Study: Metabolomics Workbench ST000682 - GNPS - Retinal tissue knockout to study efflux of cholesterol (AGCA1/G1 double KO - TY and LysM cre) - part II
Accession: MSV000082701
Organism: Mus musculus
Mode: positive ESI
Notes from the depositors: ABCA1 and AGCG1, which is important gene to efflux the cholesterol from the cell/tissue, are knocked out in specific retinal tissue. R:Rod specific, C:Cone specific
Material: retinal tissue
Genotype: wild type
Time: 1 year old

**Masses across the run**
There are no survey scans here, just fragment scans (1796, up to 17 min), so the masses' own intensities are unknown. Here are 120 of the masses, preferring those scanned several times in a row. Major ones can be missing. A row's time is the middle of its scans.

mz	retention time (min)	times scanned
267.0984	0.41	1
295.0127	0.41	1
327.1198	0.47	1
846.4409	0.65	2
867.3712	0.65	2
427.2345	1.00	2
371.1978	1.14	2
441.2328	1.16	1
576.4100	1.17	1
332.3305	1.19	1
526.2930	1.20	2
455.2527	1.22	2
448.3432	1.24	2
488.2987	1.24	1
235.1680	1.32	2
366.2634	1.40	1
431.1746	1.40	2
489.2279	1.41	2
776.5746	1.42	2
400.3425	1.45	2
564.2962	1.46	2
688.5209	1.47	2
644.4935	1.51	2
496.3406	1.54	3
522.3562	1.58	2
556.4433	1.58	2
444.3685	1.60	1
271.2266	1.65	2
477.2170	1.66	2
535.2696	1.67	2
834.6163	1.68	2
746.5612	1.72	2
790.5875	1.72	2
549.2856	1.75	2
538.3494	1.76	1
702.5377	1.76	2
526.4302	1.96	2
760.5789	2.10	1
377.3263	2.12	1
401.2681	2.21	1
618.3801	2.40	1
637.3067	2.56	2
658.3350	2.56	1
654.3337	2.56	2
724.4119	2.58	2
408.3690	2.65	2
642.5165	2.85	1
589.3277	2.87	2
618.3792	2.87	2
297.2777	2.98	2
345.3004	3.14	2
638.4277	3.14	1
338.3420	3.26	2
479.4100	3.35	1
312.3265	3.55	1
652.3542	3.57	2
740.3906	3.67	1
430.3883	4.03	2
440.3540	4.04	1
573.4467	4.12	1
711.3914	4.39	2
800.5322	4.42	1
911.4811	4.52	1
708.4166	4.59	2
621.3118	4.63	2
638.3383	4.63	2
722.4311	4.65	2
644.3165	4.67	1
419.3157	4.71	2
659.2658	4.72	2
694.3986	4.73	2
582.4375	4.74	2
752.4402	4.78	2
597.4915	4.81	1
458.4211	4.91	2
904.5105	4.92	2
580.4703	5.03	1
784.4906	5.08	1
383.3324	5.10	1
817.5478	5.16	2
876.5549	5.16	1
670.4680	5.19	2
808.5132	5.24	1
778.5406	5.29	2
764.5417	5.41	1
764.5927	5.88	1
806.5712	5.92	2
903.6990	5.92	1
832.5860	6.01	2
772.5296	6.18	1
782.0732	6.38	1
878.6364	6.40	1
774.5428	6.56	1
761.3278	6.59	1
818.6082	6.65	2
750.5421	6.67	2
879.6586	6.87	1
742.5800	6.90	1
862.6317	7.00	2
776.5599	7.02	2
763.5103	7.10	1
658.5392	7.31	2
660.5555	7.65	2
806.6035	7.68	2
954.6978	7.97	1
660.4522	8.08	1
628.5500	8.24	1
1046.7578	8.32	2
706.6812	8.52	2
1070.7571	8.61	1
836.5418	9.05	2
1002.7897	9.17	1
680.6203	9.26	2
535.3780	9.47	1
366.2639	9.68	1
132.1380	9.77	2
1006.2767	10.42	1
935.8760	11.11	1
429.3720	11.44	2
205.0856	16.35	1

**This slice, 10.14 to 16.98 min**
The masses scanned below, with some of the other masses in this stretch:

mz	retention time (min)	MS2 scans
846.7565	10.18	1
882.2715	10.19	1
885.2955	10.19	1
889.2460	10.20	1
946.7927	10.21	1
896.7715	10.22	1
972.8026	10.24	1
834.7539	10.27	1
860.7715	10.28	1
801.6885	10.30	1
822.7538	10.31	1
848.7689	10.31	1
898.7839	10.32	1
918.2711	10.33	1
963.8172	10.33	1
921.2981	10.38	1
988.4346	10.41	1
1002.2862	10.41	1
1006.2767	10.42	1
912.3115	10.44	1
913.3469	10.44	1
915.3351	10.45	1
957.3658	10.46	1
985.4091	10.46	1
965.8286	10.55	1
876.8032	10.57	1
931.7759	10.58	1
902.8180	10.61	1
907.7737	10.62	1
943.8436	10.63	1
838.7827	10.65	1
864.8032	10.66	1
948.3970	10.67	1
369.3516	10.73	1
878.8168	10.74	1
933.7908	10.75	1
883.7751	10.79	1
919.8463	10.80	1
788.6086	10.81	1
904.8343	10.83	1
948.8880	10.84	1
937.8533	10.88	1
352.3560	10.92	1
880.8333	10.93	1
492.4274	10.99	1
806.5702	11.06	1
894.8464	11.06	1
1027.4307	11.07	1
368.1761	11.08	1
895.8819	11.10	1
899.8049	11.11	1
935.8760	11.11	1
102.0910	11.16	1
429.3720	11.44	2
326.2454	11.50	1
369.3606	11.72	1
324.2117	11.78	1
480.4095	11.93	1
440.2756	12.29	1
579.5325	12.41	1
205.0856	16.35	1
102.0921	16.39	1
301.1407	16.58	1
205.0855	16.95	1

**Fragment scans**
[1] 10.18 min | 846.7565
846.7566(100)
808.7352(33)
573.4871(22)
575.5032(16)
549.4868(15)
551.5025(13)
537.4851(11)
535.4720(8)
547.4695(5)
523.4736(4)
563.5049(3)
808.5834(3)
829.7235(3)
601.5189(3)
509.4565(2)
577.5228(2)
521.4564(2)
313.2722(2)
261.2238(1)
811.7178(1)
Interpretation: Ion formula C53H100NO6+; adduct and structure open. Class: Glycerolipids.
Annotated peaks:
m/z 313.2722 C19H37O3+
m/z 509.4565 C32H61O4+
m/z 521.4564 C33H61O4+
m/z 523.4736 C33H63O4+
m/z 535.4720 C34H63O4+
m/z 547.4695 C35H63O4+
m/z 549.4868 C35H65O4+
m/z 551.5025 C35H67O4+
m/z 563.5049 C36H67O4+
m/z 573.4871 C37H65O4+
m/z 575.5032 C37H67O4+
m/z 601.5189 C39H69O4+
m/z 808.7352 C50H98NO6+ loss of C3H2
m/z 846.7566 C53H100NO6+ precursor

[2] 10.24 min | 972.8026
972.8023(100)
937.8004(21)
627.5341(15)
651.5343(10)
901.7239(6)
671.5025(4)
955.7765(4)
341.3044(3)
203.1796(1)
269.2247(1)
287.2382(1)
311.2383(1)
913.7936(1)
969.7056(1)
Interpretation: [M+NH4]+ of TG 60:10, C63H102O6 (rule-based lipid annotation).
Annotated peaks:
m/z 203.1796 C15H23+
m/z 287.2382 C20H31O+
m/z 341.3044 C21H41O3+
m/z 627.5341 C41H71O4+
m/z 651.5343 C43H71O4+
m/z 671.5025 C45H67O4+
m/z 901.7239 C59H97O6+ loss of C4H9N
m/z 955.7765 C63H103O6+ loss of NH3
m/z 972.8023 C63H106NO6+ precursor

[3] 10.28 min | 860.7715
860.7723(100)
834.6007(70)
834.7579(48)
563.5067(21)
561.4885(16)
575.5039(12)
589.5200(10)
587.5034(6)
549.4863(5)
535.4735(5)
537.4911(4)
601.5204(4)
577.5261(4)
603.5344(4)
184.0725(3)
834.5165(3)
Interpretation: Ion formula C54H102NO6+; adduct and structure open. Class: Glycerolipids. A better scan would help confirm this.
Annotated peaks:
m/z 535.4735 C34H63O4+
m/z 537.4911 C34H65O4+
m/z 549.4863 C35H65O4+
m/z 561.4885 C36H65O4+
m/z 563.5067 C36H67O4+
m/z 575.5039 C37H67O4+
m/z 587.5034 C38H67O4+
m/z 589.5200 C38H69O4+
m/z 601.5204 C39H69O4+
m/z 603.5344 C39H71O4+
m/z 834.7579 C52H100NO6+ loss of C2H2
m/z 860.7723 C54H102NO6+ precursor

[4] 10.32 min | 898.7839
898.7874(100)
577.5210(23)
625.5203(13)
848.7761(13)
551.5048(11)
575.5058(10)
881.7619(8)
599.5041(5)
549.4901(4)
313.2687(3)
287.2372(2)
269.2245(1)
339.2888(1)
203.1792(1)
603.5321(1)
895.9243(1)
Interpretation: triacylglycerol; TG 54:5; C57H100O6; [M+NH4]+.
Annotated peaks:
m/z 287.2372 C20H31O+
m/z 339.2888 C21H39O3+
m/z 549.4901 C35H65O4+
m/z 551.5048 C35H67O4+
m/z 575.5058 C37H67O4+
m/z 577.5210 C37H69O4+
m/z 599.5041 C39H67O4+
m/z 625.5203 C41H69O4+
m/z 881.7619 C57H101O6+ loss of NH3
m/z 898.7874 C57H104NO6+ precursor

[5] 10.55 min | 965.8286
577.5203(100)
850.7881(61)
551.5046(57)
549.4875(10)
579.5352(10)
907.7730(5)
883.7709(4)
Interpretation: Ion formula probably C61H109N2O6+. This ion alone may not settle the call.
Annotated peaks:
m/z 549.4875 C35H65O4+
m/z 551.5046 C35H67O4+
m/z 577.5203 C37H69O4+
m/z 579.5352 C37H71O4+
m/z 850.7881 C53H104NO6+ loss of C8H5N
m/z 883.7709 C57H103O6+ loss of C4H6N2
m/z 907.7730 C59H103O6+ loss of C2H6N2

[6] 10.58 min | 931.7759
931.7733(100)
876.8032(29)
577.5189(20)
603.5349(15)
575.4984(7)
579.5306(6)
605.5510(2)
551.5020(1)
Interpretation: Ion formula probably C59H104NaO6+. This ion alone may not settle the call.
Annotated peaks:
m/z 575.4984 C35H68NaO4+
m/z 579.5306 C35H72NaO4+
m/z 931.7733 C59H104NaO6+ precursor

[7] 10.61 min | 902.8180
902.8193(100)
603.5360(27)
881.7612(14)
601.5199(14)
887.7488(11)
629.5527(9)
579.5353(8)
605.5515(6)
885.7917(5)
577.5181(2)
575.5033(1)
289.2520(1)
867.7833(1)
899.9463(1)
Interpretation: [M+NH4]+ of TG 54:3, C57H104O6 (rule-based lipid annotation).
Annotated peaks:
m/z 575.5033 C37H67O4+
m/z 577.5181 C37H69O4+
m/z 579.5353 C37H71O4+
m/z 601.5199 C39H69O4+
m/z 603.5360 C39H71O4+
m/z 605.5515 C39H73O4+
m/z 629.5527 C41H73O4+
m/z 885.7917 C57H105O6+ loss of NH3
m/z 902.8193 C57H108NO6+ precursor

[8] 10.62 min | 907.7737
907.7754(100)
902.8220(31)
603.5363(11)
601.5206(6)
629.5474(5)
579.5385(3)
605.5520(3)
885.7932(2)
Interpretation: Comes out with scan 7, and together they fit one molecule, C57H104O6, as [M+NH4]+ there and [M+Na]+ here. So this ion is probably C57H104NaO6+.

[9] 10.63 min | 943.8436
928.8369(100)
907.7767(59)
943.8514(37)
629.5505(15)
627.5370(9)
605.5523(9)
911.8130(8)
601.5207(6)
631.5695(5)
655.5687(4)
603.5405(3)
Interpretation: Ion formula probably C59H111N2O6+. This ion alone may not settle the call.

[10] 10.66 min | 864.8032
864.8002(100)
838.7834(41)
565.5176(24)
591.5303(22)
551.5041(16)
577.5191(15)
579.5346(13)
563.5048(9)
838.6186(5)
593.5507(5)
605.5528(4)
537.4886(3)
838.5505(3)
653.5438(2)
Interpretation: Ion formula C54H106NO6+; adduct and structure open. Class: Glycerolipids.
Annotated peaks:
m/z 537.4886 C34H65O4+
m/z 551.5041 C35H67O4+
m/z 563.5048 C36H67O4+
m/z 565.5176 C36H69O4+
m/z 577.5191 C37H69O4+
m/z 579.5346 C37H71O4+
m/z 593.5507 C38H73O4+
m/z 605.5528 C39H73O4+
m/z 838.7834 C52H104NO6+ loss of C2H2
m/z 864.8002 C54H106NO6+ precursor

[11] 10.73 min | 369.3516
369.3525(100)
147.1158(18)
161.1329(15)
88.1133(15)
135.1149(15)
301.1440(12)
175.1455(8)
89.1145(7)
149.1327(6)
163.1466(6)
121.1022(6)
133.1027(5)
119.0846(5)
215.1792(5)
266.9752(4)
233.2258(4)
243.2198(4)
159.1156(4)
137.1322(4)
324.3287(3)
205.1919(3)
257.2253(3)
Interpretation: Ion formula C27H45+; adduct and structure open. Possibly formed in the source.

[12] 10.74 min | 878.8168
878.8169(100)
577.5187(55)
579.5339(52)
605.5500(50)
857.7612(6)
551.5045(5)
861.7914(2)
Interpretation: Lipid: TG 52:1 (C55H104O6, [M+NH4]+).
Annotated peaks:
m/z 551.5045 C35H67O4+
m/z 577.5187 C37H69O4+
m/z 579.5339 C37H71O4+
m/z 605.5500 C39H73O4+
m/z 878.8169 C55H108NO6+ precursor

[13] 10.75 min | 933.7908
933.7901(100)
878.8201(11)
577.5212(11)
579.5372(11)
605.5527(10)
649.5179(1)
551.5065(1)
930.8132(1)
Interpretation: Ion formula probably C59H106NaO6+. Class: Glycerolipids. This ion alone may not settle the call.
Annotated peaks:
m/z 551.5065 C35H67O4+
m/z 577.5212 C37H69O4+
m/z 579.5372 C37H71O4+
m/z 605.5527 C39H73O4+
m/z 649.5179 C41H70NaO4+
m/z 933.7901 C59H106NaO6+ precursor

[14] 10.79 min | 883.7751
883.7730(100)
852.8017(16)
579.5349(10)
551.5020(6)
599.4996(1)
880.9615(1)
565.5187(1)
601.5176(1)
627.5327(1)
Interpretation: Elutes with scan 12, and together they fit one molecule, C55H104O6, as [M+NH4]+ there and [M+Na]+ here. The ion is then C55H104NaO6+.

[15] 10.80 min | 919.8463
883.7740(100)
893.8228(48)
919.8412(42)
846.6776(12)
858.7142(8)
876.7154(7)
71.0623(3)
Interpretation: Ion formula C57H111N2O6+; adduct and structure open. This ion alone may not settle the call. Some main peaks are unassigned, so the spectrum may be mixed.

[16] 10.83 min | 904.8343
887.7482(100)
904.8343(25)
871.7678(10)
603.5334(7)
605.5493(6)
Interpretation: Ion formula C57H110NO6+; adduct and structure open. Some main peaks are unassigned, so the spectrum may be mixed.

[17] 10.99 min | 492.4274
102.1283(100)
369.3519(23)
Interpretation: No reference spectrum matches. Tentative formulas, best first: C27H58NO6+, score 0.43. By mass alone: 102.1283 C6H16N+.

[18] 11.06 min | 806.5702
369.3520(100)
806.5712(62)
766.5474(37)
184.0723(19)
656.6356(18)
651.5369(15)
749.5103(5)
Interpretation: Ion formula probably C46H81NO8P+. Class: Glycerophospholipids.
Annotated peaks:
m/z 369.3520 C27H45+
m/z 651.5369 C43H71O4+ loss of C3H10NO4P
m/z 749.5103 C43H74O8P+ loss of C3H7N
m/z 766.5474 C44H79O8P+•
m/z 806.5712 C46H81NO8P+ precursor

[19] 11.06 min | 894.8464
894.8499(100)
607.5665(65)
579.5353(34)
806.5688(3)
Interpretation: triacylglycerol; TG 53:0; C56H108O6; [M+NH4]+. Sum composition; the individual chains are not resolved.
Annotated peaks:
m/z 579.5353 C37H71O4+
m/z 607.5665 C39H75O4+
m/z 894.8499 C56H112NO6+ precursor

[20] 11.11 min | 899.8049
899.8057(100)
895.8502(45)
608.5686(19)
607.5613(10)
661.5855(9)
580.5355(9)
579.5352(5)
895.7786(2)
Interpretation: Elutes with scan 19, and the two masses fit one molecule, C56H108O6, as [M+NH4]+ there and [M+Na]+ here. The ion is then C56H108NaO6+.

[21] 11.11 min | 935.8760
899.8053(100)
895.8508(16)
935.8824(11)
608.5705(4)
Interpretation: Ion formula probably C58H115N2O6+. This ion alone may not settle the call. Some main peaks are unassigned, so the spectrum may be mixed.

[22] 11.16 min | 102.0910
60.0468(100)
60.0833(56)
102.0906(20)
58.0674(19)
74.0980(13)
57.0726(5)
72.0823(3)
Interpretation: Ion formula probably C5H12NO+.

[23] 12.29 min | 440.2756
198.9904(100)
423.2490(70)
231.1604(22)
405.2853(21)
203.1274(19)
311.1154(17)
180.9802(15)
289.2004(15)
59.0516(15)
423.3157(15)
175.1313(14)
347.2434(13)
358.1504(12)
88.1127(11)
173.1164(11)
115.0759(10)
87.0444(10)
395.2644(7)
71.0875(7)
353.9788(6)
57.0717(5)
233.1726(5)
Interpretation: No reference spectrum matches. No confident formula. Mass differences fit NH3 to 423.2490. By mass alone: 115.0759 C6H11O2+, 88.1127 C5H14N+, 87.0444 C4H7O2+.

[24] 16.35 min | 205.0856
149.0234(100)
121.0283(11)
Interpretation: Likely Monobutyl phthalate, CCCCOC(=O)c1ccccc1C(=O)O or a close isomer (C12H14O4, [M+H-H2O]+). Class: Benzene and substituted derivatives.
Annotated peaks:
m/z 121.0283 C7H5O2+ loss of C5H8O
m/z 149.0234 C8H5O3+ loss of C4H8
Structure candidates for C12H14O4 [M+H-H2O]+, most likely first:
0.41 Monobutyl phthalate, CCCCOC(=O)c1ccccc1C(=O)O
0.59 not listed

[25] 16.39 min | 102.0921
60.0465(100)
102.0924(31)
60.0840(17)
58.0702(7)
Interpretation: Ion formula probably C5H12NO+. Some main peaks are unassigned, so the spectrum may be mixed.

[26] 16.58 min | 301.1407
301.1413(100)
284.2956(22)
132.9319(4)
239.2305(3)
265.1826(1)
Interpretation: Ion formula probably C16H22NaO4+.

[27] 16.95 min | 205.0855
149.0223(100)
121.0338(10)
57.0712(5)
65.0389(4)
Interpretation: Ion formula probably C12H13O3+. A better scan would help confirm this.

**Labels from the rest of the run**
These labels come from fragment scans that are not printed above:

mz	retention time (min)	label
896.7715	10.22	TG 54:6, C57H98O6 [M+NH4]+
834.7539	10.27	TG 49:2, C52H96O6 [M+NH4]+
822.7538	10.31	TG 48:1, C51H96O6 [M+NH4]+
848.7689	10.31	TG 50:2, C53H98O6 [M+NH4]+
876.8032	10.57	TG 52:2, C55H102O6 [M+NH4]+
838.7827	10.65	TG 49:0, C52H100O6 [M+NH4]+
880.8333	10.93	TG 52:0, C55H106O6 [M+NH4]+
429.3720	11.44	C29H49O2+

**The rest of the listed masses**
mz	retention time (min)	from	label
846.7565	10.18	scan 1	C53H100NO6+
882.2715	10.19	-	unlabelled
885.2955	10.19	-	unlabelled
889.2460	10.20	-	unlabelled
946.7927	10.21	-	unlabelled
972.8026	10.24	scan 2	TG 60:10, C63H102O6 [M+NH4]+
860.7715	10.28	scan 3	probably C54H102NO6+
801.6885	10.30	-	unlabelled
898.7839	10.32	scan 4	TG 54:5, C57H100O6 [M+NH4]+
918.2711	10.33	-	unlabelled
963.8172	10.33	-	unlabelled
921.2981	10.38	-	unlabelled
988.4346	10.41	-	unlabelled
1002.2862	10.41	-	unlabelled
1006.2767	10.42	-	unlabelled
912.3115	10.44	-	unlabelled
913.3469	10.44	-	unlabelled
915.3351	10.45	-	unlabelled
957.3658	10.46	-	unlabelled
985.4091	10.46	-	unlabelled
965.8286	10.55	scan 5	tentatively C61H109N2O6+
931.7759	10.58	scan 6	tentatively C59H104NaO6+
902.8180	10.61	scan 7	TG 54:3, C57H104O6 [M+NH4]+
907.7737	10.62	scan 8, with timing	probably [M+Na]+ of the molecule that gives 902.8180 (TG 54:3)
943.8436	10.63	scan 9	tentatively C59H111N2O6+
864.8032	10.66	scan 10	C54H106NO6+
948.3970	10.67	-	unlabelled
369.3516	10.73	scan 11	probably C27H45+
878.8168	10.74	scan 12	TG 52:1, C55H104O6 [M+NH4]+
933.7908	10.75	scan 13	tentatively C59H106NaO6+
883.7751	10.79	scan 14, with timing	probably [M+Na]+ of the molecule that gives 878.8168 (TG 52:1)
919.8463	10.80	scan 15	probably C57H111N2O6+ (the spectrum may be mixed)
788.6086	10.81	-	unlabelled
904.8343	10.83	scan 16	probably C57H110NO6+ (the spectrum may be mixed)
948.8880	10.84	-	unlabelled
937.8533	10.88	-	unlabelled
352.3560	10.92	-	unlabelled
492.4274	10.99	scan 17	unlabelled
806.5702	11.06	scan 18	tentatively C46H81NO8P+
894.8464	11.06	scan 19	TG 53:0, C56H108O6 [M+NH4]+
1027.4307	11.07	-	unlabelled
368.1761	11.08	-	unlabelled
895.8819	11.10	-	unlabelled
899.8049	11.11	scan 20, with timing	probably [M+Na]+ of the molecule that gives 894.8464 (TG 53:0)
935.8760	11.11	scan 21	tentatively C58H115N2O6+ (the spectrum may be mixed)
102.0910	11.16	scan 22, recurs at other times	tentatively C5H12NO+ (perhaps background, or a peak's tail)
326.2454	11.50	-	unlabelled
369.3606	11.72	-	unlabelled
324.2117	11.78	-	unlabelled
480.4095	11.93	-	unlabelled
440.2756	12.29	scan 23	unlabelled
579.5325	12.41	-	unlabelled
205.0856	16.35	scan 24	likely Monobutyl phthalate or an isomer, C12H14O4 [M+H-H2O]+, usually a lab contaminant
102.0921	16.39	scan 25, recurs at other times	tentatively C5H12NO+ (the spectrum may be mixed) (perhaps background, or a peak's tail)
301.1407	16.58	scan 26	tentatively C16H22NaO4+
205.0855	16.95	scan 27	tentatively C12H13O3+

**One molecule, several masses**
- At 10.61 min, 2 masses probably come from one molecule, TG 54:3 (C57H104O6): 902.8180 [M+NH4]+ and 907.7737 [M+Na]+.
- At 10.74 min, 2 masses probably come from one molecule, TG 52:1 (C55H104O6): 878.8168 [M+NH4]+ and 883.7751 [M+Na]+.
- At 11.06 min, 2 masses probably come from one molecule, TG 53:0 (C56H108O6): 894.8464 [M+NH4]+ and 899.8049 [M+Na]+.